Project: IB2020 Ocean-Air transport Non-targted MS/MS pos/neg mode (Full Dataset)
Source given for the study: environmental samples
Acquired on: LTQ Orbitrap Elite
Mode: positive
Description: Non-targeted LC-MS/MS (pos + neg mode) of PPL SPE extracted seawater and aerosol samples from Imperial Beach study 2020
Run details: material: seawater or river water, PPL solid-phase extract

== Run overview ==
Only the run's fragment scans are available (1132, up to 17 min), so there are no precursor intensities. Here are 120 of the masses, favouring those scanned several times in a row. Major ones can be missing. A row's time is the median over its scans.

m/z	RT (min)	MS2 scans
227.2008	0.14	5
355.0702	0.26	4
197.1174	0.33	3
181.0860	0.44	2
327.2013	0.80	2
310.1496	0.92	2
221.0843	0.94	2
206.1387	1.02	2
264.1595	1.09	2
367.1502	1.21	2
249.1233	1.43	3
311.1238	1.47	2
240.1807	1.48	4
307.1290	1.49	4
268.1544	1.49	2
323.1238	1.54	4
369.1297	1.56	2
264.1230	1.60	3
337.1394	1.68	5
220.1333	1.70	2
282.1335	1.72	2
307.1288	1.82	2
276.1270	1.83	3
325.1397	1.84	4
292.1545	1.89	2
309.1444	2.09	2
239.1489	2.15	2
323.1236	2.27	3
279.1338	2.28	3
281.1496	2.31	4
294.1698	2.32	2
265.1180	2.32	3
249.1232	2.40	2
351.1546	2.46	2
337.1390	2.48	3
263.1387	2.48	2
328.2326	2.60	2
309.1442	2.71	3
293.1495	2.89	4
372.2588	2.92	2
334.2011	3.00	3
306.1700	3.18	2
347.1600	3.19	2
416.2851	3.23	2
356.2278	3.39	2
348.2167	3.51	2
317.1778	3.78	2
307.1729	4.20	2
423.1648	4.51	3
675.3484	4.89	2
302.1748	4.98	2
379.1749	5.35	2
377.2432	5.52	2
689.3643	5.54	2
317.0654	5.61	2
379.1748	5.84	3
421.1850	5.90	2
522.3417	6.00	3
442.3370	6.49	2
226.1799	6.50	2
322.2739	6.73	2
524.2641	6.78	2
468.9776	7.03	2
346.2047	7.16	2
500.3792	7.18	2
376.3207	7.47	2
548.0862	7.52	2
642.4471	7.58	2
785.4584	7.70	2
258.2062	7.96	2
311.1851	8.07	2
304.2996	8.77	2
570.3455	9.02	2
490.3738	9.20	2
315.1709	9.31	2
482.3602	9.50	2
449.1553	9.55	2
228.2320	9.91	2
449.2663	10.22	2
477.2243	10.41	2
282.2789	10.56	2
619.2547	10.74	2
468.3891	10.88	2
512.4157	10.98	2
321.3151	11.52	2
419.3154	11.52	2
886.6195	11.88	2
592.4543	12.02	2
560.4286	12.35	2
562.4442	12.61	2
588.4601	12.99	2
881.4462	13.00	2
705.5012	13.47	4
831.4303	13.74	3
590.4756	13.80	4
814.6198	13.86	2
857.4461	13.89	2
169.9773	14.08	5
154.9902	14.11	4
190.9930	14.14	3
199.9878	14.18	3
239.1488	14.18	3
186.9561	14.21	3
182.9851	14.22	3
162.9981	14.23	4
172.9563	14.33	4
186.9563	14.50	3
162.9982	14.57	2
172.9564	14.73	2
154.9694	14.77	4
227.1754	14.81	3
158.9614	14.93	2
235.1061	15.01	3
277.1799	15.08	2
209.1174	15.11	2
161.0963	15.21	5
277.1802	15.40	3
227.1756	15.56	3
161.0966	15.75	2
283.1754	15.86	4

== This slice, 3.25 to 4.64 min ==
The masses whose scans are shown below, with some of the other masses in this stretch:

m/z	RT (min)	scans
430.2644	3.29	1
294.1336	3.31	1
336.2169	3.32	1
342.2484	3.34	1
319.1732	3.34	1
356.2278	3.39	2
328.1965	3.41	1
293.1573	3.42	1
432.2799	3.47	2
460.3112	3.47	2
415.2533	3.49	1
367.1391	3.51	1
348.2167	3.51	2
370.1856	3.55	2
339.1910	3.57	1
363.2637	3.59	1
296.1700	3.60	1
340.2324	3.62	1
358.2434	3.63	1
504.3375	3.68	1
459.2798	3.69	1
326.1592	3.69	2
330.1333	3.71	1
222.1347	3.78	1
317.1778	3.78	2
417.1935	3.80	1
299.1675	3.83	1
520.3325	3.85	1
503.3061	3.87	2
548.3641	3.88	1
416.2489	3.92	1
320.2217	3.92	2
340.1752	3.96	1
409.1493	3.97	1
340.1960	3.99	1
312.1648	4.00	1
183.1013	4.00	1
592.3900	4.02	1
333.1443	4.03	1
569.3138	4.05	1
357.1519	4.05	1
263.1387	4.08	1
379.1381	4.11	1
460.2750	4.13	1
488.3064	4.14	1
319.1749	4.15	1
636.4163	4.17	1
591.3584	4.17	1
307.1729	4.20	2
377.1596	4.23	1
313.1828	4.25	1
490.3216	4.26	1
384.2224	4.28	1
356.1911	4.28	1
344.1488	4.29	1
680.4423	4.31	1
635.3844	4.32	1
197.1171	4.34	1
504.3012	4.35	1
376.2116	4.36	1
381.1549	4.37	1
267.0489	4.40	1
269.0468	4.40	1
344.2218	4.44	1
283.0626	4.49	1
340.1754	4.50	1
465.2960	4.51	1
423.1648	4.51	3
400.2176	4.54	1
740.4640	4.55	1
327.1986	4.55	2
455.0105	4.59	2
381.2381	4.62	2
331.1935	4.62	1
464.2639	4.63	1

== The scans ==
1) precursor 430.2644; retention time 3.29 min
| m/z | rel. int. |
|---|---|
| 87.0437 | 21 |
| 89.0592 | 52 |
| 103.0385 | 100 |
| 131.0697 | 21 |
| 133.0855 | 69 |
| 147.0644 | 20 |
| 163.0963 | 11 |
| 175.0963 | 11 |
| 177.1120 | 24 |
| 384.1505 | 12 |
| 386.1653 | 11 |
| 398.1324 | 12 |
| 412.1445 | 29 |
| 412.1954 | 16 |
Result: Likely formula C18H36O10 ([M+NH4]+, ion C18H40NO10+). Confidence 0.87.
Structure candidates for C18H36O10 [M+NH4]+, most likely first:
- CCOC(=O)COCCOCCOCCOCCOCCOCCOCCO 0.35
- COC(=O)CCOCCOCCOCCOCCOCCOCCOCCO 0.13
- not listed 0.52
Peak formulas, by exact mass:
- m/z 177.1120 C8H17O4+
- m/z 175.0963 C8H15O4+
- m/z 163.0963 C7H15O4+
- m/z 147.0644 C6H11O4+
- m/z 133.0855 C6H13O3+
- m/z 131.0697 C6H11O3+
- m/z 103.0385 C4H7O3+
- m/z 89.0592 C4H9O2+
- m/z 87.0437 C4H7O2+

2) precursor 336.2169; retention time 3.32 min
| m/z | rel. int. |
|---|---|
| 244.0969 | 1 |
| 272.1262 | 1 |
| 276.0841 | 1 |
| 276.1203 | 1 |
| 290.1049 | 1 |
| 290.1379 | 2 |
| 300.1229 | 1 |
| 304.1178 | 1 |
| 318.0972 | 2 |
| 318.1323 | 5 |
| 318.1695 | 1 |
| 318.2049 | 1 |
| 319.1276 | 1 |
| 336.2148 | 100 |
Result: Likely calcium adduct ion: CaC13H34N3O4+. Confidence 0.58.

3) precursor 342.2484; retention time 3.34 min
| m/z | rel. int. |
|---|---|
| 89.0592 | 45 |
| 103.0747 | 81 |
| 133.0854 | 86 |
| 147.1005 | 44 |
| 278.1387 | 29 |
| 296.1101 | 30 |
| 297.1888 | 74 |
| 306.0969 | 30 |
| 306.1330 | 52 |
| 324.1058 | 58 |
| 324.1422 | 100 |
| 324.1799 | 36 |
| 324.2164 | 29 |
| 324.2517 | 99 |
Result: Likely formula C15H32O7 ([M+NH4]+, ion C15H36NO7+).

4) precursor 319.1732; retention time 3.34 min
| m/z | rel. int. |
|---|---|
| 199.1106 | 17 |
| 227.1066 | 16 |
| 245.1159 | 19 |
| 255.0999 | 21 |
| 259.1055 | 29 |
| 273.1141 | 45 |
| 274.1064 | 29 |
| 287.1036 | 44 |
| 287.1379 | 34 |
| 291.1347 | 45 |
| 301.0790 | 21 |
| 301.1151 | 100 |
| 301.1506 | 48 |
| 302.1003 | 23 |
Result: Likely calcium adduct ion: CaC13H31N2O2S+. Confidence 0.63.

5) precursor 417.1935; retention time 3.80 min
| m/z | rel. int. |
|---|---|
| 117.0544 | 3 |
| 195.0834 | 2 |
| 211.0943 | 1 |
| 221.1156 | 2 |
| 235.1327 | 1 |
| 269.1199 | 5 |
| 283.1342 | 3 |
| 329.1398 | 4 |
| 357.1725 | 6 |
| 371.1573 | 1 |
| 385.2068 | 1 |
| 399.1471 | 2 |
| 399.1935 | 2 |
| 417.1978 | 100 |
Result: Small ions: 117.0544 C5H9O3+. Formula candidates: C20H33O7S+, score 0.48.

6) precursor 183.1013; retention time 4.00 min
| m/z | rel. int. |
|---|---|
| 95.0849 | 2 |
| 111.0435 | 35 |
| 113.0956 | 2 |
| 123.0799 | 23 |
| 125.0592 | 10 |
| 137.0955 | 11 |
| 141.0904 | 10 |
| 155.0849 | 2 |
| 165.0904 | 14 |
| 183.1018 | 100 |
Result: Ion formula C10H15O3+; adduct and structure open. Confidence 0.99.
Peak formulas, by exact mass:
- m/z 183.1018 C10H15O3+ precursor
- m/z 165.0904 C10H13O2+ loss of H2O
- m/z 141.0904 C8H13O2+ loss of C2H2O
- m/z 137.0955 C9H13O+ loss of CH2O2
- m/z 125.0592 C7H9O2+ loss of C3H6O
- m/z 123.0799 C8H11O+ loss of C2H4O2
- m/z 113.0956 C7H13O+ loss of C3H2O2
- m/z 111.0435 C6H7O2+ loss of C4H8O
- m/z 95.0849 C7H11+ loss of C3H4O3

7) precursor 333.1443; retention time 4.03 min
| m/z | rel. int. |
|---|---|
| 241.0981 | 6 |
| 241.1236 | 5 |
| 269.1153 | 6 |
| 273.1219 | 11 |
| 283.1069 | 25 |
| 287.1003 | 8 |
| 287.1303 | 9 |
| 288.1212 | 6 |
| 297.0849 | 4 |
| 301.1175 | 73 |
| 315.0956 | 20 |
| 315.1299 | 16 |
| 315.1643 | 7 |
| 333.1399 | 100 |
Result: Losses from the precursor: CH4O to 301.1175, C2H6O to 287.1003, C2H4O2 to 273.1219. Formula candidates: C17H21N2O5+, score 0.80. Top candidate: [M+H]+ of C17H20N2O5. If C17H21N2O5+: assigned product ions: 301.1175 C16H17N2O4+, 288.1212 C16H18NO4+, 287.1003 C15H15N2O4+, 283.1069 C16H15N2O3+, 273.1219 C15H17N2O3+.

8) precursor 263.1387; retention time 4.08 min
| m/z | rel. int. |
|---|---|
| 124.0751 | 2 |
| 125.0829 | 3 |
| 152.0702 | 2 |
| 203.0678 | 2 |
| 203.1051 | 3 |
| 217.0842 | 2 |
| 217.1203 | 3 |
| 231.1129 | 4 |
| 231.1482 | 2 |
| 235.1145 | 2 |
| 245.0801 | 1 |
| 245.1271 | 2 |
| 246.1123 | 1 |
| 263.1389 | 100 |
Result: Tentative composition C14H19N2O3+. Another ion of the same compound would help confirm this. Confidence 0.62.
Peak formulas, by exact mass:
- m/z 263.1389 C14H19N2O3+ precursor
- m/z 246.1123 C14H16NO3+ loss of NH3
- m/z 245.1271 C14H17N2O2+ loss of H2O
- m/z 231.1129 C13H15N2O2+ loss of CH4O
- m/z 217.0842 C13H13O3+ loss of CH6N2
- m/z 203.1051 C13H15O2+ loss of CH4N2O
- m/z 152.0702 C8H10NO2+
- m/z 124.0751 C7H10NO+

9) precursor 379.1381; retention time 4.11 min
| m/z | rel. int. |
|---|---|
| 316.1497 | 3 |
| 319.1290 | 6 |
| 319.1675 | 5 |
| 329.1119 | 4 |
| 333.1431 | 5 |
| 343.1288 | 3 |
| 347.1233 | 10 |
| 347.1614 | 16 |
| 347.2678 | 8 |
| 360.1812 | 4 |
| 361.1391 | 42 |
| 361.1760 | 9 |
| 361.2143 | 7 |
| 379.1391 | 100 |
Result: Ion formula C19H23O8+; adduct and structure open. This scan alone may not settle the call.

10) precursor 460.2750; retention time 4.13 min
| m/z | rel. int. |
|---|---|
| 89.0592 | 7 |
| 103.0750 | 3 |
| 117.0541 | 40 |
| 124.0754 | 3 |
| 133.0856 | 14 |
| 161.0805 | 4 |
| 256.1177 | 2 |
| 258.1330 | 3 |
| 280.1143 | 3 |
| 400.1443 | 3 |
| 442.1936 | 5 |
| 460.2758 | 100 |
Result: [M+NH4]+ of C19H38O11, probably COC(=O)COCCOCCOCCOCCOCCOCCOCCOCCO. Confidence 0.71.
Structure candidates for C19H38O11 [M+NH4]+, most likely first:
- COC(=O)COCCOCCOCCOCCOCCOCCOCCOCCO 0.71
- O=C(O)CCOCCOCCOCCOCCOCCOCCOCCOCCO 0.05
- not listed 0.24
Peak formulas, by exact mass:
- m/z 460.2758 C19H42NO11+ precursor
- m/z 161.0805 C7H13O4+
- m/z 133.0856 C6H13O3+
- m/z 117.0541 C5H9O3+
- m/z 103.0750 C5H11O2+
- m/z 89.0592 C4H9O2+

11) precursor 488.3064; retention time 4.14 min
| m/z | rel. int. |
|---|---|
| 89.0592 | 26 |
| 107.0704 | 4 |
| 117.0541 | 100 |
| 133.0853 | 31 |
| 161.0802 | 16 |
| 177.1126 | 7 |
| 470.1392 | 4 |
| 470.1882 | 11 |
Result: Likely formula C21H42O11 ([M+NH4]+, ion C21H46NO11+). Confidence 0.98.
Structure candidates for C21H42O11 [M+NH4]+, most likely first:
- CCOCCOCCOCCOCCOCCOCCOCCOCCOCC(=O)OC 0.40
- CCOC(=O)CCOCCOCCOCCOCCOCCOCCOCCOCCO 0.25
- not listed 0.35
Peak formulas, by exact mass:
- m/z 161.0802 C7H13O4+
- m/z 133.0853 C6H13O3+
- m/z 117.0541 C5H9O3+
- m/z 107.0704 C4H11O3+
- m/z 89.0592 C4H9O2+

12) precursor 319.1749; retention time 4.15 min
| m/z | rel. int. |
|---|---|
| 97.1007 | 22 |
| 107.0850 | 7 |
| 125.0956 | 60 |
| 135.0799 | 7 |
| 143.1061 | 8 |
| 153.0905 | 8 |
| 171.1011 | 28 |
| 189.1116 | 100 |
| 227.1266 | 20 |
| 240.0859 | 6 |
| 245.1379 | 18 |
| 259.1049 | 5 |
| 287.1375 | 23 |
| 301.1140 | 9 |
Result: Formula candidates: C15H27O7+, score 0.65. Top candidate: [M+H]+ of C15H26O7. If C15H27O7+: assigned product ions: 245.1379 C12H21O5+, 227.1266 C12H19O4+, 189.1116 C9H17O4+, 171.1011 C9H15O3+, 153.0905 C9H13O2+, 143.1061 C8H15O2+, 135.0799 C9H11O+, 125.0956 C8H13O+, 107.0850 C8H11+, 97.1007 C7H13+.

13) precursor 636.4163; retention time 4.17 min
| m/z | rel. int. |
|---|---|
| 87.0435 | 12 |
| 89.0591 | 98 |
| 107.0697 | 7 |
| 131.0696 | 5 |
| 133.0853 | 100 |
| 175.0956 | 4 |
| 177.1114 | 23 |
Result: Likely formula C28H58O14 ([M+NH4]+, ion C28H62NO14+). Confidence 0.94. Likely class: Organooxygen compounds.
Structure candidates for C28H58O14 [M+NH4]+, most likely first:
- CCOCCOCCOCCOCCOCCOCCOCCOCCOCCOCCOCCOCCOCCO 0.19
- OCCOCCOCCOCCOCCOCCOCCCCOCCOCCOCCOCCOCCOCCO (in silico) 0.13
- not listed 0.68
Peak formulas, by exact mass:
- m/z 177.1114 C8H17O4+
- m/z 175.0956 C8H15O4+
- m/z 133.0853 C6H13O3+
- m/z 131.0696 C6H11O3+
- m/z 107.0697 C4H11O3+
- m/z 89.0591 C4H9O2+
- m/z 87.0435 C4H7O2+

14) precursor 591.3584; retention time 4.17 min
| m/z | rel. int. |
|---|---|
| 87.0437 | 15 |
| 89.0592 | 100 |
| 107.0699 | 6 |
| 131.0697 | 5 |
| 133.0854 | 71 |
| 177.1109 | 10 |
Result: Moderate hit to HO-PEG13-OH, OCCOCCOCCOCCOCCOCCOCCOCCOCCOCCOCCOCCOCCO; C26H54O14 as [M+H]+. The formula is firmer than the structure.
Peak formulas, by exact mass:
- m/z 177.1109 C8H17O4+
- m/z 133.0854 C6H13O3+
- m/z 131.0697 C6H11O3+
- m/z 89.0592 C4H9O2+
- m/z 87.0437 C4H7O2+

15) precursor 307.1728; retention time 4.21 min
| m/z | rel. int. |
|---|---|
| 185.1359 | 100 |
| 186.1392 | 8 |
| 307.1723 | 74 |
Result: Formula candidates: C18H27O2S+, score 0.80. Top candidate: [M+H]+ of C18H26O2S.

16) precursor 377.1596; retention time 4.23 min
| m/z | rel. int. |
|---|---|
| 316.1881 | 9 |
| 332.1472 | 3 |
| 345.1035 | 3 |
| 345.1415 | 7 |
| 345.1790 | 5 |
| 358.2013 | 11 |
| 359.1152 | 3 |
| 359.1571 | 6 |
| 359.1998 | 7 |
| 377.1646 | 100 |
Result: Tentative composition C20H25O7+. This scan alone may not settle the call.

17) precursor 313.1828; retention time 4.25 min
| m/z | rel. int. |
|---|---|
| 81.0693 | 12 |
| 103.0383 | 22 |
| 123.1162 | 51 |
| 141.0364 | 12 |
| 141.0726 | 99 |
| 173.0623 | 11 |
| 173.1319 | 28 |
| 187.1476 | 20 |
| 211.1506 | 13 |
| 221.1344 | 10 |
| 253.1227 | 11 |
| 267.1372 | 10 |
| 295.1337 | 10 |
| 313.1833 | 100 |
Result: Formula candidates: C17H29O3S+, score 0.87. If C17H29O3S+: assigned product ions: 221.1344 C14H21S+, 211.1506 C13H23S+, 187.1476 C14H19+, 173.1319 C13H17+, 173.0623 C8H13O2S+, 141.0726 C8H13S+, 141.0364 C7H9OS+, 123.1162 C9H15+, 103.0383 C4H7O3+, 81.0693 C6H9+.

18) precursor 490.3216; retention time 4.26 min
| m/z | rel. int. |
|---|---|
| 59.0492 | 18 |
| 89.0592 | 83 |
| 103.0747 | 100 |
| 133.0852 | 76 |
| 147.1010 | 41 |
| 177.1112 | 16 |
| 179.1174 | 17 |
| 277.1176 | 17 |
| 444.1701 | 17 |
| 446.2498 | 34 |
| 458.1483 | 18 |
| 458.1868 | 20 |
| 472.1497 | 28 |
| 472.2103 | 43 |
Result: Tentatively COCCOCCOCCOCCOCCOCCOCCOCCOCCOCCO (C21H44O11, [M+NH4]+). Confidence 0.68. Likely class: Organooxygen compounds.
Structure candidates for C21H44O11 [M+NH4]+, most likely first:
- COCCOCCOCCOCCOCCOCCOCCOCCOCCOCCO 0.68
- not listed 0.32
Peak formulas, by exact mass:
- m/z 177.1112 C8H17O4+
- m/z 147.1010 C7H15O3+
- m/z 133.0852 C6H13O3+
- m/z 103.0747 C5H11O2+
- m/z 89.0592 C4H9O2+
- m/z 59.0492 C3H7O+

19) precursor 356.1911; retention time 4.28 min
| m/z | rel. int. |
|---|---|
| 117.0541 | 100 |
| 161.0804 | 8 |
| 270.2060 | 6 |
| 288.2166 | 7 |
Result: Tentatively COC(=O)COCCOCCOCCOCCOCC(=O)OC (C14H26O9, [M+NH4]+). Confidence 0.64.
Structure candidates for C14H26O9 [M+NH4]+, most likely first:
- COC(=O)COCCOCCOCCOCCOCC(=O)OC 0.64
- O=C(O)CCOCCOCCOCCOCCOCCC(=O)O 0.09
- not listed 0.27
Peak formulas, by exact mass:
- m/z 161.0804 C7H13O4+
- m/z 117.0541 C5H9O3+

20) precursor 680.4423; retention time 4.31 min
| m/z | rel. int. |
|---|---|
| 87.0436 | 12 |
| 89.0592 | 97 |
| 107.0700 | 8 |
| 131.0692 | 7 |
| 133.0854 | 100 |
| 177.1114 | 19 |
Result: Likely formula C30H62O15 ([M+NH4]+, ion C30H66NO15+). Confidence 0.87. Likely class: Organooxygen compounds.
Structure candidates for C30H62O15 [M+NH4]+, most likely first:
- CCOCCOCCOCCOCCOCCOCCOCCOCCOCCOCCOCCOCCOCCOCCO 0.43
- OCCOCCOCCOCCOCCOCCOCCCCOCCOCCOCCOCCOCCOCCOCCO 0.17
- not listed 0.40
Peak formulas, by exact mass:
- m/z 177.1114 C8H17O4+
- m/z 133.0854 C6H13O3+
- m/z 131.0692 C6H11O3+
- m/z 107.0700 C4H11O3+
- m/z 89.0592 C4H9O2+
- m/z 87.0436 C4H7O2+

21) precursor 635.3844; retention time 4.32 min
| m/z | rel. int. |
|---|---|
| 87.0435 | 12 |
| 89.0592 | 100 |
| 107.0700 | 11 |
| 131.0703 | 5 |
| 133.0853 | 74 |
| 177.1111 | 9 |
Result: [M+H]+ of C28H58O15, probably HO-PEG14-OH, OCCOCCOCCOCCOCCOCCOCCOCCOCCOCCOCCOCCOCCOCCO. Confidence 0.71.
Structure candidates for C28H58O15 [M+H]+, most likely first:
- HO-PEG14-OH, OCCOCCOCCOCCOCCOCCOCCOCCOCCOCCOCCOCCOCCOCCO 0.71
- not listed 0.29
Peak formulas, by exact mass:
- m/z 177.1111 C8H17O4+
- m/z 133.0853 C6H13O3+
- m/z 131.0703 C6H11O3+
- m/z 107.0700 C4H11O3+
- m/z 89.0592 C4H9O2+
- m/z 87.0435 C4H7O2+

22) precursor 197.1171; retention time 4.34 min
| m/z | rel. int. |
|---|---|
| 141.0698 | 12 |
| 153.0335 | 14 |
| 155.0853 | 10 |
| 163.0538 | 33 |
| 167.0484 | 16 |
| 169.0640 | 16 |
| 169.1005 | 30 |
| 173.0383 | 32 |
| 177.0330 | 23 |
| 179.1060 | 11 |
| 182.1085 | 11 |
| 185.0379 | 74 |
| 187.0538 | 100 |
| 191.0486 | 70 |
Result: Ion formula C11H17O3+; adduct and structure open. This scan alone may not settle the call.

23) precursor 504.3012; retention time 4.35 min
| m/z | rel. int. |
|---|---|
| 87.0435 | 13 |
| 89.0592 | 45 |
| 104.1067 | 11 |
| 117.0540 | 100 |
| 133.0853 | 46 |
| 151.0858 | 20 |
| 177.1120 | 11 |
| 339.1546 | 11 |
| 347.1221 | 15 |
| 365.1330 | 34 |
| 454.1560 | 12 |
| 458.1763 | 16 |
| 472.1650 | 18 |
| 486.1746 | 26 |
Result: Tentative composition C21H46NO12+. Confidence 0.60.
Structure candidates for C21H42O12 [M+NH4]+, most likely first:
- O=C(O)CCOCCOCCOCCOCCOCCOCCOCCOCCOCCO 0.07
- COC(=O)COCCOCCOCCOCCOCCOCCOCCOCCOCCO 0.07
- not listed 0.86
Peak formulas, by exact mass:
- m/z 177.1120 C8H17O4+
- m/z 133.0853 C6H13O3+
- m/z 117.0540 C5H9O3+
- m/z 104.1067 C5H14NO+
- m/z 89.0592 C4H9O2+
- m/z 87.0435 C4H7O2+

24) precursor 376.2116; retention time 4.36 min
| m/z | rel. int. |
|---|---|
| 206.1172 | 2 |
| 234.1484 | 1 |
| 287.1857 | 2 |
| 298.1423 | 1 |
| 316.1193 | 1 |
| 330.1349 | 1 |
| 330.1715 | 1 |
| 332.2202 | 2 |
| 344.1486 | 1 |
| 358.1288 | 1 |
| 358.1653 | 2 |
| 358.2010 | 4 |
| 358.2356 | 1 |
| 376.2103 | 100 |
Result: Tentative composition C21H30NO5+. Confidence 0.85.
Structure candidates for C21H29NO5 [M+H]+, most likely first:
- CCC1C2C(CCCN3C(C4CCC(=O)O4)CCC23)OC12C=C(C)C(=O)O2 0.43
- not listed 0.57
Peak formulas, by exact mass:
- m/z 376.2103 C21H30NO5+ precursor
- m/z 358.2010 C21H28NO4+ loss of H2O
- m/z 332.2202 C20H30NO3+ loss of CO2
- m/z 298.1423 C18H20NO3+
- m/z 287.1857 C18H25NO2+•
- m/z 234.1484 C14H20NO2+
- m/z 206.1172 C12H16NO2+

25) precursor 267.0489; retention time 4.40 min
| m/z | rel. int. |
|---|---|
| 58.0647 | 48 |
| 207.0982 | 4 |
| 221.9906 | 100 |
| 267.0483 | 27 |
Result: Tentatively 5-Bromo-DMT, CN(C)CCc1c[nH]c2ccc(Br)cc12 or a related isomer (C12H15BrN2, [M+H]+). Confidence 0.51.
Structure candidates for C12H15BrN2 [M+H]+, most likely first:
- 5-Bromo-DMT, CN(C)CCc1c[nH]c2ccc(Br)cc12 0.35
- 2-(6-bromo-1H-indol-3-yl)-N,N-dimethylethanamine, CN(C)CCc1c[nH]c2cc(Br)ccc12 0.05
- not listed 0.60
Peak formulas, by exact mass:
- m/z 267.0483 C12H16BrN2+ precursor
- m/z 221.9906 C10H9BrN+ loss of C2H7N
- m/z 58.0647 C3H8N+

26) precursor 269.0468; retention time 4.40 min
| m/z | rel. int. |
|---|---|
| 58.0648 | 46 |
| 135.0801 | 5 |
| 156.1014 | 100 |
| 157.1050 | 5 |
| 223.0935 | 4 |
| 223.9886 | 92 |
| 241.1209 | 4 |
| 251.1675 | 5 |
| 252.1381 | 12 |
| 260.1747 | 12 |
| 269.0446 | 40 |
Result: Losses from the precursor: C2H7N to 223.9886. Small ions: 58.0648 C3H8N+.

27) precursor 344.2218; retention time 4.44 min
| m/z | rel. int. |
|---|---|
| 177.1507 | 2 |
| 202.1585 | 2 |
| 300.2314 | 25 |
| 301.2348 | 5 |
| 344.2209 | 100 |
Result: Ion formula C21H30NO3+; adduct and structure open. Confidence 1.00.
Peak formulas, by exact mass:
- m/z 344.2209 C21H30NO3+ precursor
- m/z 300.2314 C20H30NO+ loss of CO2
- m/z 202.1585 C14H20N+

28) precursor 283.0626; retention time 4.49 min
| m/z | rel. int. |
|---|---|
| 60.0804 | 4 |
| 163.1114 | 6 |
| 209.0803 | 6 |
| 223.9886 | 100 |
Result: Losses from the precursor: C3H9N to 223.9886. Small ions: 163.1114 C11H15O+.

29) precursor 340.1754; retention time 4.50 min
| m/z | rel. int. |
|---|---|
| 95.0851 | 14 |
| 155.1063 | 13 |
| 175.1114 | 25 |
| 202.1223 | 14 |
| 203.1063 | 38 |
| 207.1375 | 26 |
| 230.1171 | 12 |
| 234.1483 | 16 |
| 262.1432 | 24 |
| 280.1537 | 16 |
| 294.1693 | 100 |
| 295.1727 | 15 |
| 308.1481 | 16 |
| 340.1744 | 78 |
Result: Likely formula C17H25NO6 ([M+H]+, ion C17H26NO6+). Confidence 0.98. Likely class: Carboxylic acids and derivatives.
Peak formulas, by exact mass:
- m/z 340.1744 C17H26NO6+ precursor
- m/z 308.1481 C16H22NO5+ loss of CH4O
- m/z 294.1693 C16H24NO4+ loss of CH2O2
- m/z 280.1537 C15H22NO4+ loss of C2H4O2
- m/z 262.1432 C15H20NO3+ loss of C2H6O3
- m/z 234.1483 C14H20NO2+
- m/z 230.1171 C14H16NO2+
- m/z 207.1375 C13H19O2+
- m/z 203.1063 C13H15O2+
- m/z 202.1223 C13H16NO+
- m/z 175.1114 C12H15O+
- m/z 155.1063 C9H15O2+
- m/z 95.0851 C7H11+

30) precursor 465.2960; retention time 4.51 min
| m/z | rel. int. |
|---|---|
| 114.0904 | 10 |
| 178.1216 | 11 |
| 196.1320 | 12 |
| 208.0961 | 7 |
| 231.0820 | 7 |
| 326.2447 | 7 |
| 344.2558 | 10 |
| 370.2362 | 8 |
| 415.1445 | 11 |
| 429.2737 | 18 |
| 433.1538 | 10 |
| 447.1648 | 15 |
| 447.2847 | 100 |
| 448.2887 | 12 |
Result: Ion formula C25H41N2O6+; adduct and structure open. This scan alone may not settle the call. Confidence 0.96.
Peak formulas, by exact mass:
- m/z 447.2847 C25H39N2O5+ loss of H2O
- m/z 429.2737 C25H37N2O4+ loss of 2 H2O
- m/z 370.2362 C23H32NO3+
- m/z 344.2558 C22H34NO2+
- m/z 208.0961 C11H14NO3+
- m/z 196.1320 C11H18NO2+
- m/z 178.1216 C11H16NO+
- m/z 114.0904 C6H12NO+

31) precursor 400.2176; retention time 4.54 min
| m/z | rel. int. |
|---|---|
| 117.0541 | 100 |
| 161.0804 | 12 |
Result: Likely formula C16H30O10 ([M+NH4]+, ion C16H34NO10+). Confidence 0.98.
Structure candidates for C16H30O10 [M+NH4]+, most likely first:
- COC(=O)COCCOCCOCCOCCOCCOCC(=O)OC 0.47
- O=C(O)CCOCCOCCOCCOCCOCCOCCC(=O)O 0.04
- not listed 0.49
Peak formulas, by exact mass:
- m/z 161.0804 C7H13O4+
- m/z 117.0541 C5H9O3+

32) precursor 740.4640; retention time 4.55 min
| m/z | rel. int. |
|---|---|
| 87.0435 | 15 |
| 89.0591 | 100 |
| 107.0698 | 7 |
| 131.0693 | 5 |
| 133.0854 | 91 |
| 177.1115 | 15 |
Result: [M+NH4]+ of C32H66O17, probably HO-PEG16-OH, OCCOCCOCCOCCOCCOCCOCCOCCOCCOCCOCCOCCOCCOCCOCCOCCO. Confidence 0.83.
Structure candidates for C32H66O17 [M+NH4]+, most likely first:
- HO-PEG16-OH, OCCOCCOCCOCCOCCOCCOCCOCCOCCOCCOCCOCCOCCOCCOCCOCCO 0.83
- not listed 0.17
Peak formulas, by exact mass:
- m/z 177.1115 C8H17O4+
- m/z 133.0854 C6H13O3+
- m/z 131.0693 C6H11O3+
- m/z 107.0698 C4H11O3+
- m/z 89.0591 C4H9O2+
- m/z 87.0435 C4H7O2+

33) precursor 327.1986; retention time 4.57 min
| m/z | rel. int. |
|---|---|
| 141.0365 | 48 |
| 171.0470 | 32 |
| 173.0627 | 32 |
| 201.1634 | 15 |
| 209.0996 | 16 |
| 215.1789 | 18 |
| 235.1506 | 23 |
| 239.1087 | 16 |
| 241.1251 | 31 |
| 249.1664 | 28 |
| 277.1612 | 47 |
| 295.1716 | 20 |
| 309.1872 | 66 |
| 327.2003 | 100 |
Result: Losses from the precursor: H2O to 309.1872, CH4O to 295.1716.

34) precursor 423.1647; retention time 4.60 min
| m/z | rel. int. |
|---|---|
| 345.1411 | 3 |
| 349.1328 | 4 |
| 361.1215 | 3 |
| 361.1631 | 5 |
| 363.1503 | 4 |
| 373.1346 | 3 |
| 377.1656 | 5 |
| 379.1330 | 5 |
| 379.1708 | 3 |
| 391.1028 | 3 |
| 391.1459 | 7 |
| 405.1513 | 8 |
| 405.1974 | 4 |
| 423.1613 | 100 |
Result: No annotation.

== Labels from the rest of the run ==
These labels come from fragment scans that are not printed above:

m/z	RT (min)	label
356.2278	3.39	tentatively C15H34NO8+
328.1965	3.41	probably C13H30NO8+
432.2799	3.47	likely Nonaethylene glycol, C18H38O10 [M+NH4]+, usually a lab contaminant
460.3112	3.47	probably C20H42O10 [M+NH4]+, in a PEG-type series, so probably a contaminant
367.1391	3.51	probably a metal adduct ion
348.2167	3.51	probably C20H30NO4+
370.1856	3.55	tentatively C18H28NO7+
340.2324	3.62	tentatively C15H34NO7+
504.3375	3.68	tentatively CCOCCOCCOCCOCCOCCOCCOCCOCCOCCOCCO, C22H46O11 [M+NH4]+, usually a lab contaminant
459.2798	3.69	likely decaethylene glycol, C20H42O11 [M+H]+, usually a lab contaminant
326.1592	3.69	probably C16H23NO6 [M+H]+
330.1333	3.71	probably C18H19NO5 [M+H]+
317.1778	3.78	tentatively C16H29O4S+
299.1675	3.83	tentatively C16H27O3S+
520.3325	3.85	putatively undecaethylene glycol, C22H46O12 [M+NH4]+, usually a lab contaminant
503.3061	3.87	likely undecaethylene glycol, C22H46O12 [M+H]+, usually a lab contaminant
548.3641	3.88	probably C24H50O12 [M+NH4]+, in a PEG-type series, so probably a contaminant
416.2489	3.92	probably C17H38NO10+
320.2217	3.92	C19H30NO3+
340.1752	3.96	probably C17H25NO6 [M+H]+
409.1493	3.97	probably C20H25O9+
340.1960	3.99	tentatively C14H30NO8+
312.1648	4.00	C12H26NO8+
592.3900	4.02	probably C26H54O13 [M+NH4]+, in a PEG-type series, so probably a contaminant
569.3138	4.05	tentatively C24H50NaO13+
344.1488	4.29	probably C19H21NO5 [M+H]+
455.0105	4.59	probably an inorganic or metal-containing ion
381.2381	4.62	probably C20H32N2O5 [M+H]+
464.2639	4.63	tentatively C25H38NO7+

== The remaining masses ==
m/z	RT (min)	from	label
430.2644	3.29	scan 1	probably C18H36O10 [M+NH4]+
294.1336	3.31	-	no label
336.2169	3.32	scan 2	probably a calcium adduct ion
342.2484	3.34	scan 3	probably C15H32O7 [M+NH4]+
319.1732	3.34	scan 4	probably a calcium adduct ion
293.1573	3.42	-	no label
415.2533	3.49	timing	probably [M+H]+ of the molecule that gives 432.2799 (likely Nonaethylene glycol), usually a lab contaminant
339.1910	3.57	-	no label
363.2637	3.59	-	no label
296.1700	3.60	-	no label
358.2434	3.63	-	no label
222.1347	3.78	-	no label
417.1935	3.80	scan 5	no label
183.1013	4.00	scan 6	C10H15O3+
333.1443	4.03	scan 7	no label
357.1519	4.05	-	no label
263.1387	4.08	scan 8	tentatively C14H19N2O3+
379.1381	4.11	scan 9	probably C19H23O8+
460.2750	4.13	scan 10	likely COC(=O)COCCOCCOCCOCCOCCOCCOCCOCCO, C19H38O11 [M+NH4]+, usually a lab contaminant
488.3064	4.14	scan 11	probably C21H42O11 [M+NH4]+
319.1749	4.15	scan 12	no label
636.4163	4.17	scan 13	probably C28H58O14 [M+NH4]+, in a PEG-type series, so probably a contaminant
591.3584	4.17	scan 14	tentatively HO-PEG13-OH or an isomer, C26H54O14 [M+H]+, usually a lab contaminant
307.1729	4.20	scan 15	no label
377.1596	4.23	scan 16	tentatively C20H25O7+
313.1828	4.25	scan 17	no label
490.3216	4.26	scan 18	tentatively COCCOCCOCCOCCOCCOCCOCCOCCOCCOCCO, C21H44O11 [M+NH4]+, usually a lab contaminant
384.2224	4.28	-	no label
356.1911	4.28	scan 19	tentatively COC(=O)COCCOCCOCCOCCOCC(=O)OC, C14H26O9 [M+NH4]+, usually a lab contaminant
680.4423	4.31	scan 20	probably C30H62O15 [M+NH4]+, in a PEG-type series, so probably a contaminant
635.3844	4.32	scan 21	likely HO-PEG14-OH, C28H58O15 [M+H]+, usually a lab contaminant
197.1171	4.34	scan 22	probably C11H17O3+
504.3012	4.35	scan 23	tentatively C21H46NO12+
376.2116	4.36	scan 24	tentatively C21H30NO5+
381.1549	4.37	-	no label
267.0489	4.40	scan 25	tentatively 5-Bromo-DMT or an isomer, C12H15BrN2 [M+H]+
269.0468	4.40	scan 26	no label
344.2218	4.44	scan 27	C21H30NO3+
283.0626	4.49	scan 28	no label
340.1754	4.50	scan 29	probably C17H25NO6 [M+H]+
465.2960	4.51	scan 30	probably C25H41N2O6+
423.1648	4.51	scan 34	no label
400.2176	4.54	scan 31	probably C16H30O10 [M+NH4]+
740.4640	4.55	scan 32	likely HO-PEG16-OH, C32H66O17 [M+NH4]+, usually a lab contaminant
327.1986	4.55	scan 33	no label
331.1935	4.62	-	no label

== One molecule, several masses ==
- At 3.47 min, 2 masses probably come from one molecule, likely Nonaethylene glycol (C18H38O10), usually a lab contaminant: 432.2799 [M+NH4]+ and 415.2533 [M+H]+.